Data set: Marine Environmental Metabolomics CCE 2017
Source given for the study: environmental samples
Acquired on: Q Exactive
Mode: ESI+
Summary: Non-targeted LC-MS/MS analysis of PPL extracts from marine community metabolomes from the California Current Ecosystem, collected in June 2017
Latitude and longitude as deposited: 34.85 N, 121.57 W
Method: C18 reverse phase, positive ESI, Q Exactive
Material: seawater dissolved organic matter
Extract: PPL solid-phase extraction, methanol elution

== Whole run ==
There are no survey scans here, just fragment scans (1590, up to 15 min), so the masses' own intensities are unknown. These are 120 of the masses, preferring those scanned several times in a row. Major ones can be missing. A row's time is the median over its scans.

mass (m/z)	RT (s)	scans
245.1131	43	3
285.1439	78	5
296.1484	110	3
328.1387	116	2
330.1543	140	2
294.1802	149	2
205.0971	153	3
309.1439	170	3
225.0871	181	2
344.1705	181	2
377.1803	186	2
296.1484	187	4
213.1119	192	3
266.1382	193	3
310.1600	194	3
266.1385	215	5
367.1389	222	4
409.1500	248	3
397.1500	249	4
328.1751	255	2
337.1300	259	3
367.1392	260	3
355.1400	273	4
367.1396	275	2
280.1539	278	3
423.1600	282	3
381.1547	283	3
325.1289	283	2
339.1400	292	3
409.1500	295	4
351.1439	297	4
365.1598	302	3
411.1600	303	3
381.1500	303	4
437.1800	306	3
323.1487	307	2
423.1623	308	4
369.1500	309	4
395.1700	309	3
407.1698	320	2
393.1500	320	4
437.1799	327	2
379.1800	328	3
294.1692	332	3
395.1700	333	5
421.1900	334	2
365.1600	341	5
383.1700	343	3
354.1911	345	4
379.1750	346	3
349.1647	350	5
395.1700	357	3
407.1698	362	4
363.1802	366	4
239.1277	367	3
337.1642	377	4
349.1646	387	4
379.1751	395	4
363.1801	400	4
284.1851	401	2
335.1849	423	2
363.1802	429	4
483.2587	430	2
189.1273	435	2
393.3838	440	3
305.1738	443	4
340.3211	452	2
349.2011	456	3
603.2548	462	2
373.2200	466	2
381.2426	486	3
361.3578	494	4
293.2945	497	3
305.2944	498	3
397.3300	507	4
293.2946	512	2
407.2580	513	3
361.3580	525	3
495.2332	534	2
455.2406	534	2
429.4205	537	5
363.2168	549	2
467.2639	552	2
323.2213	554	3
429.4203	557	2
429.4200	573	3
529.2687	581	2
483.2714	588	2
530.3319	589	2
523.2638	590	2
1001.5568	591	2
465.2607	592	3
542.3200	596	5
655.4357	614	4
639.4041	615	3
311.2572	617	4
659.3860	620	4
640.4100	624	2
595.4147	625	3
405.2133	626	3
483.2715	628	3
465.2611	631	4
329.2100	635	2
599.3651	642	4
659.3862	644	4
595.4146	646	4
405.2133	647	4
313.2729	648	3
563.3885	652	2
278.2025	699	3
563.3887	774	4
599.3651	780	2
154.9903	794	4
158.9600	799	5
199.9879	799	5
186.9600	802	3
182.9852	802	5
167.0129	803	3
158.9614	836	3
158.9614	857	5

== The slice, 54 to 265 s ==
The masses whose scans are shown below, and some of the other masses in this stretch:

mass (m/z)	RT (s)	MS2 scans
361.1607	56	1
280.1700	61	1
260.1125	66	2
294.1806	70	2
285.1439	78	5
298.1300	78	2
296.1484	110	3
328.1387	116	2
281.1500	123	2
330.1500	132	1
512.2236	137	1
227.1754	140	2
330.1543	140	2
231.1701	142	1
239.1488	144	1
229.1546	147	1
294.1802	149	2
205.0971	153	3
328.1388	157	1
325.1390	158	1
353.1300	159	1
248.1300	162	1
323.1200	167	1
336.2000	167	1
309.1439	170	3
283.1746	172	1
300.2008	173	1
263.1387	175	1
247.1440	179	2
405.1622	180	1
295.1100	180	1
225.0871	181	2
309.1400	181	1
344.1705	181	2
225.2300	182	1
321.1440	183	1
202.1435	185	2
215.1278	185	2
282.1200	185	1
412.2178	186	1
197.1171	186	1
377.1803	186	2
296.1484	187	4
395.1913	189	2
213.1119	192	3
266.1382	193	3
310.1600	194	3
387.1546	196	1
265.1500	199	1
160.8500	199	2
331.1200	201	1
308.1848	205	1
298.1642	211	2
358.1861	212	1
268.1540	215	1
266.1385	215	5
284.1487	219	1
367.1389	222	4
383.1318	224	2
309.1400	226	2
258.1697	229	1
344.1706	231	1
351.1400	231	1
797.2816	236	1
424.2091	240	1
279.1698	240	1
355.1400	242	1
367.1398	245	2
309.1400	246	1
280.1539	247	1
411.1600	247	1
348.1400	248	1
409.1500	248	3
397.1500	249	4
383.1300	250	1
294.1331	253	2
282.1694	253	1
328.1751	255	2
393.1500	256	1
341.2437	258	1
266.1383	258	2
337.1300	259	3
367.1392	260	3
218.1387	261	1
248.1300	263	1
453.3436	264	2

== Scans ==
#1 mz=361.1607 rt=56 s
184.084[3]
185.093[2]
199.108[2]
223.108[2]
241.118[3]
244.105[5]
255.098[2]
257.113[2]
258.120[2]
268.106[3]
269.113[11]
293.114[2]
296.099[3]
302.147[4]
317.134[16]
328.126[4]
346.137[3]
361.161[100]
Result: Ion C15H25N2O8+, likely [M+H]+ of C15H24N2O8; structure open. Likely class: Carboxylic acids and derivatives.
Ranked candidates for C15H24N2O8 [M+H]+: COC1=C(NC(C(=O)O)C(C)O)CC(O)(CO)CC1=NC=C(O)CO (in silico) 6%; COC1=C(NCC(C)=O)CC(O)(CO)C(O)C1=NC(C(=O)O)C(C)O 4%; other 90%
Peak assignments: m/z 361.161 C15H25N2O8+ precursor; m/z 346.137 C14H22N2O8+•; m/z 328.126 C14H20N2O7+•; m/z 317.134 C13H21N2O7+ (loss of C2H4O); m/z 302.147 C13H22N2O6+•; m/z 296.099 C13H16N2O6+•; m/z 293.114 C14H17N2O5+; m/z 269.113 C12H17N2O5+ (loss of C3H8O3); m/z 268.106 C12H16N2O5+•; m/z 258.120 C11H18N2O5+•; m/z 257.113 C11H17N2O5+; m/z 255.098 C11H15N2O5+; m/z 244.105 C10H16N2O5+•; m/z 241.118 C11H17N2O4+; m/z 223.108 C11H15N2O3+; m/z 199.108 C9H15N2O3+; m/z 185.093 C8H13N2O3+; m/z 184.084 C8H12N2O3+•

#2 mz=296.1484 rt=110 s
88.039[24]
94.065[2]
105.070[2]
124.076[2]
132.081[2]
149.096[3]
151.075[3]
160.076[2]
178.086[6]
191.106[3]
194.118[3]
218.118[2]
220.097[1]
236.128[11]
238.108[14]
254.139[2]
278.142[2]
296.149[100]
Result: Ion C15H22NO5+, likely [M+H]+ of C15H21NO5; structure open.
Peak assignments: m/z 296.149 C15H22NO5+ precursor; m/z 254.139 C13H20NO4+ (loss of C2H2O); m/z 238.108 C12H16NO4+ (loss of C3H6O); m/z 236.128 C13H18NO3+ (loss of C2H4O2); m/z 220.097 C12H14NO3+ (loss of C3H8O2); m/z 218.118 C13H16NO2+ (loss of C2H6O3); m/z 194.118 C11H16NO2+; m/z 191.106 C12H15O2+; m/z 178.086 C10H12NO2+; m/z 160.076 C10H10NO+; m/z 151.075 C9H11O2+; m/z 149.096 C10H13O+; m/z 132.081 C9H10N+; m/z 124.076 C7H10NO+; m/z 105.070 C8H9+; m/z 94.065 C6H8N+; m/z 88.039 C3H6NO2+

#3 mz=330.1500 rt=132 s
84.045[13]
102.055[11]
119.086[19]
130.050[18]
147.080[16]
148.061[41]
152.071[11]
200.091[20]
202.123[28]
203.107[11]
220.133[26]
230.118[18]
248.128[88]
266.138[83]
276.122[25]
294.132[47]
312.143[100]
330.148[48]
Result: Small ions: 152.071 C8H10NO2+, 148.061 C5H10NO4+, 130.050 C5H8NO3+, 119.086 C9H11+, 102.055 C4H8NO2+, 84.045 C4H6NO+.

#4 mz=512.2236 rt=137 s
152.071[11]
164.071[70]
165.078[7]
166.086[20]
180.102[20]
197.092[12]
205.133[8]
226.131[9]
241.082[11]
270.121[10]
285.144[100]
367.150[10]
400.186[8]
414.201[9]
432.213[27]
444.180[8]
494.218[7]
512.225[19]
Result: Small ions: 152.071 C8H10NO2+. Ranked ion formulas (unconfirmed): C23H34N3O10+ 0.10.

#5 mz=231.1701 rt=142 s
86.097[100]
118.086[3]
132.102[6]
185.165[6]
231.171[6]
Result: [M+H]+ of C11H22N2O3; a weak lead is H-Ile-Val-OH, CCC(C)C(N)C(=O)NC(C(=O)O)C(C)C or something close to it. Likely class: Carboxylic acids and derivatives.
Peak assignments: m/z 231.171 C11H23N2O3+ precursor; m/z 185.165 C10H21N2O+ (loss of CH2O2); m/z 132.102 C6H14NO2+ (loss of C5H9NO); m/z 86.097 C5H12N+

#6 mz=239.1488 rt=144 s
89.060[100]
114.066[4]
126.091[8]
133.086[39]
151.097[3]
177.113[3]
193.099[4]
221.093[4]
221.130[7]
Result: [M+H]+ of C10H22O6, probably pentaethylene glycol, OCCOCCOCCOCCOCCO. Likely class: Organooxygen compounds.
Ranked candidates for C10H22O6 [M+H]+: pentaethylene glycol, OCCOCCOCCOCCOCCO 83%; other 17%
Peak assignments: m/z 89.060 C4H9O2+

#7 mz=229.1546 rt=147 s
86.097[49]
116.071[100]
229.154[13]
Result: [M+H]+ of C11H20N2O3; a weak lead is H-Ile-Pro-OH, CCC(C)C(N)C(=O)N1CCCC1C(=O)O or something close to it. Likely class: Carboxylic acids and derivatives.
Ranked candidates for C11H20N2O3 [M+H]+: H-Ile-Pro-OH, CCC(C)C(N)C(=O)N1CCCC1C(=O)O 42%; Leucylproline, CC(C)CC(N)C(=O)N1CCCC1C(=O)O 24%; other 34%
Peak assignments: m/z 229.154 C11H21N2O3+ precursor; m/z 116.071 C5H10NO2+; m/z 86.097 C5H12N+

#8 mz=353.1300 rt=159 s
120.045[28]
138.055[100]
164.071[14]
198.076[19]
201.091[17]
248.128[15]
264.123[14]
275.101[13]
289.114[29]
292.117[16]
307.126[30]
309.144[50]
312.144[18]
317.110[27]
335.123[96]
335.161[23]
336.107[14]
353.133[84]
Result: Likely calcium adduct ion: CaC11H27N3O5S+.

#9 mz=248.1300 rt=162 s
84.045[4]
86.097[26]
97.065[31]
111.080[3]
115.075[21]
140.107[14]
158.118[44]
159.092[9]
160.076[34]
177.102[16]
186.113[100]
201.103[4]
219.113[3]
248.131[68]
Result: Small ions: 158.118 C8H16NO2+, 140.107 C8H14NO+, 115.075 C6H11O2+, 97.065 C6H9O+, 86.097 C5H12N+.

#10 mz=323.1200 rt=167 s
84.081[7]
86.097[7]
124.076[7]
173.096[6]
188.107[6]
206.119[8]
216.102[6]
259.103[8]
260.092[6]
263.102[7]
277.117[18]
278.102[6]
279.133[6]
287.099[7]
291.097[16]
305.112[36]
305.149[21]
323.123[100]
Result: Precursor loses 2 H2O to 287.099, CH2O2 + H2O to 259.103. Small ions: 124.076 C7H10NO+, 86.097 C5H12N+, 84.081 C5H10N+.

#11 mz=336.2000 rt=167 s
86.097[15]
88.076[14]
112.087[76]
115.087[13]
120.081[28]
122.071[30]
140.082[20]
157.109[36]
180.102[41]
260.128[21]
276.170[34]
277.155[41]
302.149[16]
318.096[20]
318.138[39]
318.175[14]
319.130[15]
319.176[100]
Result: Small ions: 140.082 C6H10N3O+, 122.071 C6H8N3+, 120.081 C8H10N+, 115.087 C5H11N2O+, 112.087 C5H10N3+, 88.076 C4H10NO+, 86.097 C5H12N+.

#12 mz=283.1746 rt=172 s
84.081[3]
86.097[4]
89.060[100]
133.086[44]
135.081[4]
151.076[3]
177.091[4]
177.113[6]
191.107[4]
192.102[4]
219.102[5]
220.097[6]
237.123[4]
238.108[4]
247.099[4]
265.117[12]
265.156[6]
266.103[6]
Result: Ranked ion formulas (unconfirmed): C12H27O7+ 0.67. Top candidate: [M+H]+ of C12H26O7. If C12H27O7+: assigned product ions: 177.113 C8H17O4+, 89.060 C4H9O2+.

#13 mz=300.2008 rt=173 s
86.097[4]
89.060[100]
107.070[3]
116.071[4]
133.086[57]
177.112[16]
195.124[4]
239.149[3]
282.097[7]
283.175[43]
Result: Best structure, with high confidence: Hexaethylene glycol, OCCOCCOCCOCCOCCOCCO (C12H26O7, [M+NH4]+). Likely class: Organooxygen compounds.
Ranked candidates for C12H26O7 [M+NH4]+: Hexaethylene glycol, OCCOCCOCCOCCOCCOCCO 94%; other 6%
Peak assignments: m/z 283.175 C12H27O7+ (loss of NH3); m/z 89.060 C4H9O2+

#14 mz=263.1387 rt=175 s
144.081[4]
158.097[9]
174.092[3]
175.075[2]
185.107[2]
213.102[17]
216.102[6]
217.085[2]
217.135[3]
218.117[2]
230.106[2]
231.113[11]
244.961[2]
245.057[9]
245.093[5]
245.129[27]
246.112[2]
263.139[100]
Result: Composition C14H19N2O3+; not identified further.
Peak assignments: m/z 263.139 C14H19N2O3+ precursor; m/z 246.112 C14H16NO3+ (loss of NH3); m/z 245.129 C14H17N2O2+ (loss of H2O); m/z 231.113 C13H15N2O2+ (loss of CH4O); m/z 218.117 C13H16NO2+ (loss of CH3NO); m/z 217.085 C13H13O3+ (loss of CH6N2); m/z 216.102 C13H14NO2+ (loss of CH5NO); m/z 213.102 C13H13N2O+; m/z 185.107 C12H13N2+ (loss of C2H6O3); m/z 175.075 C11H11O2+ (loss of C3H8N2O); m/z 174.092 C11H12NO+ (loss of C3H7NO2); m/z 158.097 C11H12N+; m/z 144.081 C10H10N+

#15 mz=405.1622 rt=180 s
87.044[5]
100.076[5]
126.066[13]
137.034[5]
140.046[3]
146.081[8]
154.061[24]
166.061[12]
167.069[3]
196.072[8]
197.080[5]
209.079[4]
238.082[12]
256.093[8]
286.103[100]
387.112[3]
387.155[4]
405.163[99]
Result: Small ions: 154.061 C6H8N3O2+, 146.081 C6H12NO3+, 126.066 C5H8N3O+, 100.076 C5H10NO+, 87.044 C4H7O2+. Ranked ion formulas (unconfirmed): C15H25N4O9+ 0.15.

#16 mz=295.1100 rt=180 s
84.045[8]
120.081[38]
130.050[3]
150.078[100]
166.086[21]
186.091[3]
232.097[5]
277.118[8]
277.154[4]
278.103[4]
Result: Small ions: 150.078 C6H8N5+, 120.081 C8H10N+, 84.045 C4H6NO+.

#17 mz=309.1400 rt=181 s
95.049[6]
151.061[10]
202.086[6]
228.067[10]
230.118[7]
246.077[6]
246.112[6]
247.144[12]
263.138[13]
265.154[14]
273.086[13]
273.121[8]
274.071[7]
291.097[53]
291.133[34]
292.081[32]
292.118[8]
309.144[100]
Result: Small ions: 151.061 C6H7N4O+, 95.049 C6H7O+.

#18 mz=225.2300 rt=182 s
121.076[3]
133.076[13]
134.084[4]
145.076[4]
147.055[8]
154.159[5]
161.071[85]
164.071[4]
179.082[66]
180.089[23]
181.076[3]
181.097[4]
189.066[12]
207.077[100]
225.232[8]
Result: No confident match or formula.

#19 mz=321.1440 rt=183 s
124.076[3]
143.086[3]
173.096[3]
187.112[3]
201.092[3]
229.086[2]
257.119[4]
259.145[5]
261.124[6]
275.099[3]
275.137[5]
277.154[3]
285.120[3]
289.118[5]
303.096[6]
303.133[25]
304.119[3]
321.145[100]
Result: Composition C16H21N2O5+; not identified further. This scan alone may not settle the call.
Peak assignments: m/z 321.145 C16H21N2O5+ precursor; m/z 304.119 C16H18NO5+ (loss of NH3); m/z 303.133 C16H19N2O4+ (loss of H2O); m/z 289.118 C15H17N2O4+ (loss of CH4O); m/z 277.154 C15H21N2O3+ (loss of CO2); m/z 261.124 C14H17N2O3+ (loss of C2H4O2); m/z 259.145 C15H19N2O2+ (loss of CH2O3); m/z 229.086 C14H13O3+ (loss of C2H8N2O2); m/z 201.092 C13H13O2+; m/z 187.112 C13H15O+; m/z 173.096 C12H13O+; m/z 143.086 C11H11+; m/z 124.076 C7H10NO+

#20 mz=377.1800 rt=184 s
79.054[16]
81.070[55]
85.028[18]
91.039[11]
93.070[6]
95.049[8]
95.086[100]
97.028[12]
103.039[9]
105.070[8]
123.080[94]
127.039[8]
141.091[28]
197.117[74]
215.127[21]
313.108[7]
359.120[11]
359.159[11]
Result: Tentative composition C17H29O9+.
Peak assignments: m/z 215.127 C11H19O4+; m/z 197.117 C11H17O3+; m/z 141.091 C8H13O2+; m/z 127.039 C6H7O3+; m/z 123.080 C8H11O+; m/z 105.070 C8H9+; m/z 103.039 C4H7O3+; m/z 97.028 C5H5O2+; m/z 95.086 C7H11+; m/z 95.049 C6H7O+; m/z 93.070 C7H9+; m/z 91.039 C3H7O3+; m/z 85.028 C4H5O2+; m/z 81.070 C6H9+; m/z 79.054 C6H7+

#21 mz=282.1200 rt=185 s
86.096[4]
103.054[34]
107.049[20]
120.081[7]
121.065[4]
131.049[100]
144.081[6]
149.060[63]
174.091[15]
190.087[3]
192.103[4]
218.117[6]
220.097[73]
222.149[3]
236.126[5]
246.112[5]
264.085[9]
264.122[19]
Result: Small ions: 144.081 C10H10N+, 120.081 C8H10N+, 107.049 C7H7O+, 103.054 C8H7+.

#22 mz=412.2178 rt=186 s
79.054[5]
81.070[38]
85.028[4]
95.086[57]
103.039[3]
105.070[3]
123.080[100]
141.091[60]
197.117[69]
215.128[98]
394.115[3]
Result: Composition C17H34NO10+; not identified further.
Peak assignments: m/z 215.128 C11H19O4+; m/z 197.117 C11H17O3+; m/z 141.091 C8H13O2+; m/z 123.080 C8H11O+; m/z 95.086 C7H11+; m/z 85.028 C4H5O2+; m/z 81.070 C6H9+; m/z 79.054 C6H7+

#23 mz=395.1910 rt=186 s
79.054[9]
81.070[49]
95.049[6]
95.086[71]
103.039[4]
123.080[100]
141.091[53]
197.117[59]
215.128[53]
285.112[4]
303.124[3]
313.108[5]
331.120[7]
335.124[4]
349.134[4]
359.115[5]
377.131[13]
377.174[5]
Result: Ion C17H31O10+, likely [M+H]+ of C17H30O10; structure open.
Peak assignments: m/z 215.128 C11H19O4+; m/z 197.117 C11H17O3+; m/z 141.091 C8H13O2+; m/z 123.080 C8H11O+; m/z 95.086 C7H11+; m/z 95.049 C6H7O+; m/z 81.070 C6H9+; m/z 79.054 C6H7+

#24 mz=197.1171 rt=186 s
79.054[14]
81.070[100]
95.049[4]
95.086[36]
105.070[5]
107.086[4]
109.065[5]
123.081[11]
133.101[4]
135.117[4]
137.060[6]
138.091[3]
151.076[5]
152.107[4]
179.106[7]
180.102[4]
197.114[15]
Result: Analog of Terrein (CCCC1CC(=O)C(=O)C1=O); mass difference +42.0470, +C3H6. Formula C11H16O3, [M+H]+. Treat the relationship as a lead only.
Peak assignments: m/z 179.106 C11H15O2+ (loss of H2O); m/z 151.076 C9H11O2+ (loss of C2H6O); m/z 137.060 C8H9O2+ (loss of C3H8O); m/z 135.117 C10H15+ (loss of CH2O3); m/z 123.081 C8H11O+ (loss of C3H6O2); m/z 109.065 C7H9O+ (loss of C4H8O2); m/z 107.086 C8H11+ (loss of C3H6O3); m/z 95.086 C7H11+; m/z 95.049 C6H7O+; m/z 81.070 C6H9+; m/z 79.054 C6H7+

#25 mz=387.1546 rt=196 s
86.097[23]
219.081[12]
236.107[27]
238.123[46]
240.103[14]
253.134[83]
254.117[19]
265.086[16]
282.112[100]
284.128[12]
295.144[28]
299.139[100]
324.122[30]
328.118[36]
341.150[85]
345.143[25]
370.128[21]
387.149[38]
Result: Ion C20H23N2O6+, likely [M+H]+ of C20H22N2O6; structure open. Likely class: Carboxylic acids and derivatives.
Peak assignments: m/z 370.128 C20H20NO6+ (loss of NH3); m/z 345.143 C18H21N2O5+ (loss of C2H2O); m/z 341.150 C19H21N2O4+ (loss of CH2O2); m/z 328.118 C18H18NO5+ (loss of C2H5NO); m/z 324.122 C19H18NO4+ (loss of CH5NO2); m/z 299.139 C17H19N2O3+ (loss of C3H4O3); m/z 295.144 C18H19N2O2+ (loss of C2H4O4); m/z 284.128 C17H18NO3+; m/z 282.112 C17H16NO3+; m/z 265.086 C17H13O3+; m/z 254.117 C16H16NO2+; m/z 253.134 C16H17N2O+; m/z 240.103 C15H14NO2+; m/z 238.123 C16H16NO+; m/z 236.107 C16H14NO+; m/z 219.081 C16H11O+; m/z 86.097 C5H12N+

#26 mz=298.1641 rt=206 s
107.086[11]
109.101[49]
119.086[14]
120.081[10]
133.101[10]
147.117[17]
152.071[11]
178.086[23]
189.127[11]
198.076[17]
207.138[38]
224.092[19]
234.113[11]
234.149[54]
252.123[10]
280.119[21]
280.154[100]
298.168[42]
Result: Composition C15H24NO5+; not identified further.
Peak assignments: m/z 298.168 C15H24NO5+ precursor; m/z 280.154 C15H22NO4+ (loss of H2O); m/z 252.123 C13H18NO4+ (loss of C2H6O); m/z 234.149 C14H20NO2+ (loss of CH2O2 + H2O); m/z 234.113 C13H16NO3+; m/z 224.092 C11H14NO4+ (loss of C4H10O); m/z 207.138 C13H19O2+ (loss of C2H5NO3); m/z 198.076 C9H12NO4+; m/z 189.127 C13H17O+; m/z 178.086 C10H12NO2+; m/z 152.071 C8H10NO2+; m/z 147.117 C11H15+; m/z 120.081 C8H10N+; m/z 119.086 C9H11+; m/z 109.101 C8H13+; m/z 107.086 C8H11+

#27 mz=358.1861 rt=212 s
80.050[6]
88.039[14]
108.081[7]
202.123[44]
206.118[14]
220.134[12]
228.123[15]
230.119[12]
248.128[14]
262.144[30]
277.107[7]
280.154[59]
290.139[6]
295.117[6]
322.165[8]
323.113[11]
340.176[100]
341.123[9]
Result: Tentative composition C17H28NO7+.
Peak assignments: m/z 340.176 C17H26NO6+ (loss of H2O); m/z 322.165 C17H24NO5+ (loss of 2 H2O); m/z 295.117 C15H19O6+; m/z 290.139 C16H20NO4+; m/z 280.154 C15H22NO4+ (loss of C2H6O3); m/z 277.107 C15H17O5+; m/z 262.144 C15H20NO3+; m/z 248.128 C14H18NO3+; m/z 228.123 C11H18NO4+; m/z 220.134 C13H18NO2+; m/z 206.118 C12H16NO2+; m/z 108.081 C7H10N+; m/z 88.039 C3H6NO2+; m/z 80.050 C5H6N+

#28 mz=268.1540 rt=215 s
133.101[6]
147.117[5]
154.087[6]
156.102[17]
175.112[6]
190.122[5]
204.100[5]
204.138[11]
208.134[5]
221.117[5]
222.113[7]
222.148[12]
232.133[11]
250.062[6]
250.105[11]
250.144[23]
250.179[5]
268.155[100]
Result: Composition C14H22NO4+; not identified further.
Peak assignments: m/z 268.155 C14H22NO4+ precursor; m/z 250.144 C14H20NO3+ (loss of H2O); m/z 232.133 C14H18NO2+ (loss of 2 H2O); m/z 222.148 C13H20NO2+ (loss of CH2O2); m/z 222.113 C12H16NO3+ (loss of C2H6O); m/z 221.117 C13H17O3+ (loss of CH5NO); m/z 208.134 C12H18NO2+ (loss of C2H4O2); m/z 204.138 C13H18NO+ (loss of CH2O2 + H2O); m/z 190.122 C12H16NO+ (loss of C2H6O3); m/z 175.112 C12H15O+ (loss of C2H7NO3); m/z 156.102 C8H14NO2+; m/z 154.087 C8H12NO2+; m/z 147.117 C11H15+

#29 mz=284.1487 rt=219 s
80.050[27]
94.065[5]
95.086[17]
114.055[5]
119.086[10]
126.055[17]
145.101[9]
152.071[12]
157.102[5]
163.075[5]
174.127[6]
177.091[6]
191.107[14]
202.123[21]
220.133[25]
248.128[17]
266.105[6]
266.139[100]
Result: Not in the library, but it fragments like 3-Pyrrolidineacetic acid, 2-carboxy-4-[(1Z,3E,5R)-5-carboxy-1-methyl-1,3-hexadien-1-yl]-, (2S,3S,4S)- (CC(=CC=CC(C)C(=O)O)C1CNC(C(=O)O)C1CC(=O)O) offset by -27.9949 = -CO. Ion C14H22NO5+, neutral C14H21NO5. The formula is firmer than the structure.
Peak assignments: m/z 266.139 C14H20NO4+ (loss of H2O); m/z 248.128 C14H18NO3+ (loss of 2 H2O); m/z 220.133 C13H18NO2+ (loss of CH2O2 + H2O); m/z 202.123 C13H16NO+; m/z 191.107 C12H15O2+ (loss of C2H7NO3); m/z 177.091 C11H13O2+; m/z 174.127 C12H16N+; m/z 163.075 C10H11O2+; m/z 157.102 C12H13+; m/z 152.071 C8H10NO2+; m/z 126.055 C6H8NO2+; m/z 119.086 C9H11+; m/z 95.086 C7H11+; m/z 94.065 C6H8N+; m/z 80.050 C5H6N+

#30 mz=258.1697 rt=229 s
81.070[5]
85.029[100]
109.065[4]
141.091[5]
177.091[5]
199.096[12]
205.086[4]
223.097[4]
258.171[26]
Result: Level 3: CAR 6:1 | C13H23NO4 | [M+H]+.
Peak assignments: m/z 258.171 C13H24NO4+ precursor; m/z 199.096 C10H15O4+ (loss of C3H9N); m/z 177.091 C11H13O2+; m/z 141.091 C8H13O2+; m/z 85.029 C4H5O2+; m/z 81.070 C6H9+

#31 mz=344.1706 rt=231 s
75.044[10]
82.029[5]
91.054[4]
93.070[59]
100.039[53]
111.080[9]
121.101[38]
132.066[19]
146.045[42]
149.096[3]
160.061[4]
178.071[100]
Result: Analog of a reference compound (CC(=CCNC(CCC(=O)O)C(=O)O)CCC=C(C)C(=O)O); mass difference +30.0106, +CH2O. Ion C16H26NO7+, neutral C16H25NO7. The link is tentative.
Peak assignments: m/z 178.071 C6H12NO5+; m/z 160.061 C6H10NO4+; m/z 149.096 C10H13O+; m/z 132.066 C5H10NO3+; m/z 121.101 C9H13+; m/z 111.080 C7H11O+; m/z 93.070 C7H9+; m/z 91.054 C7H7+; m/z 75.044 C3H7O2+

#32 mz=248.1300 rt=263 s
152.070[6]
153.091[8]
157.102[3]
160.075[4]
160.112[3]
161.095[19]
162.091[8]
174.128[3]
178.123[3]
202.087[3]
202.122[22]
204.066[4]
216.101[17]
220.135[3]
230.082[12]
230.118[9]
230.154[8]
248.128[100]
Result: Precursor loses CO to 220.135. Small ions: 157.102 C12H13+, 153.091 C9H13O2+.

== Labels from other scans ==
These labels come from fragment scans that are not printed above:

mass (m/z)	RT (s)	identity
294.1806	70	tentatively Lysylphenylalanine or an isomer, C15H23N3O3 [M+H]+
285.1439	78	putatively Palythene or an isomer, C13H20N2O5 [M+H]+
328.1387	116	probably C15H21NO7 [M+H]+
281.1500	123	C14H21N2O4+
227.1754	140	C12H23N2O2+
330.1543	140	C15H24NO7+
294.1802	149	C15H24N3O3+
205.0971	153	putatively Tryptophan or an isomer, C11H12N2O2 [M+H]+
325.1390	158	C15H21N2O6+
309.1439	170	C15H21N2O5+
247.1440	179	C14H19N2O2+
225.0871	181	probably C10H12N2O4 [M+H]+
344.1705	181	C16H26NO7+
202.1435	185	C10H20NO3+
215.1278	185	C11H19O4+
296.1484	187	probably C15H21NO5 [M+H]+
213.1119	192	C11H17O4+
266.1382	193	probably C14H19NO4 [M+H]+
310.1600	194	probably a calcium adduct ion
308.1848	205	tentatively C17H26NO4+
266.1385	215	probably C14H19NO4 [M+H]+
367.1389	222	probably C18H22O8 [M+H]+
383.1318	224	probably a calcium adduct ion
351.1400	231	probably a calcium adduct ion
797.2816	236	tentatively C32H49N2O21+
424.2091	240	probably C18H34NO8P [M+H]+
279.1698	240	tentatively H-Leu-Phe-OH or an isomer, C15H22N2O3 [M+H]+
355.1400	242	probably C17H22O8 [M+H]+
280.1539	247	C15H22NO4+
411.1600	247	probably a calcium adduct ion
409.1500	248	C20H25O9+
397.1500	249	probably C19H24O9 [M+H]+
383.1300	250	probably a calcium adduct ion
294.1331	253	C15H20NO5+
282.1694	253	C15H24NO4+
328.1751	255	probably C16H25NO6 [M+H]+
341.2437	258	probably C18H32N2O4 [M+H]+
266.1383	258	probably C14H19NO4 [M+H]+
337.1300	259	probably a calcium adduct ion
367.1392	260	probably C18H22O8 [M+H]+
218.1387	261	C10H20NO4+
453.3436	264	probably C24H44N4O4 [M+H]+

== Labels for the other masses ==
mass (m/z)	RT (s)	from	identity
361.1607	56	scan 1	probably C15H24N2O8 [M+H]+
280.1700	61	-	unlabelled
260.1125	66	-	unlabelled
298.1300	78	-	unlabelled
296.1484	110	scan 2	probably C15H21NO5 [M+H]+
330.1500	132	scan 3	unlabelled
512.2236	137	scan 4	unlabelled
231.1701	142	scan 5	tentatively H-Ile-Val-OH or an isomer, C11H22N2O3 [M+H]+
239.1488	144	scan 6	likely pentaethylene glycol, C10H22O6 [M+H]+, usually a lab contaminant
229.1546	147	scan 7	tentatively H-Ile-Pro-OH or an isomer, C11H20N2O3 [M+H]+
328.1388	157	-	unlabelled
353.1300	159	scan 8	probably a calcium adduct ion
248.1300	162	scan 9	unlabelled
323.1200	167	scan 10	unlabelled
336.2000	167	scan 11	unlabelled
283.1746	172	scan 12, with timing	probably [M+H]+ of the molecule that gives 300.2008 (Hexaethylene glycol), usually a lab contaminant
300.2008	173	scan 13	Hexaethylene glycol, C12H26O7 [M+NH4]+, usually a lab contaminant
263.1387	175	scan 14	C14H19N2O3+
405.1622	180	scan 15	unlabelled
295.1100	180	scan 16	unlabelled
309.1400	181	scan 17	unlabelled
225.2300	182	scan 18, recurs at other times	unlabelled (perhaps background, or a peak's tail)
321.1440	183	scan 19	probably C16H21N2O5+
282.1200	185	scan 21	unlabelled
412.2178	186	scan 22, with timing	probably [M+NH4]+ of the molecule that gives 395.1913 (C17H30O10)
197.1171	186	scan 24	probably C11H16O3 [M+H]+
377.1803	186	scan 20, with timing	probably [M+H-H2O]+ of the molecule that gives 395.1913 (C17H30O10)
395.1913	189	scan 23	probably C17H30O10 [M+H]+
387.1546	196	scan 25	probably C20H22N2O6 [M+H]+
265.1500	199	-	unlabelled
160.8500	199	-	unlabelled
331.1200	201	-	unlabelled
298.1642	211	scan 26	C15H24NO5+
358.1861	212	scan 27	tentatively C17H28NO7+
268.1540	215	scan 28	C14H22NO4+
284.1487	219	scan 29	C14H22NO5+
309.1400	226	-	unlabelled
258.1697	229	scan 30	CAR 6:1, C13H23NO4 [M+H]+
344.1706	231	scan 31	C16H26NO7+
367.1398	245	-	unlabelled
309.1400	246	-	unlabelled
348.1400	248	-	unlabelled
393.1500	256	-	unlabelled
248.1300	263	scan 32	unlabelled

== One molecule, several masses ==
- At 173 s, 2 masses probably come from one molecule, Hexaethylene glycol (C12H26O7), usually a lab contaminant: 300.2008 [M+NH4]+ and 283.1746 [M+H]+.
- At 189 s, 3 masses probably come from one molecule, C17H30O10: 395.1913 [M+H]+, 412.2178 [M+NH4]+ and 377.1803 [M+H-H2O]+.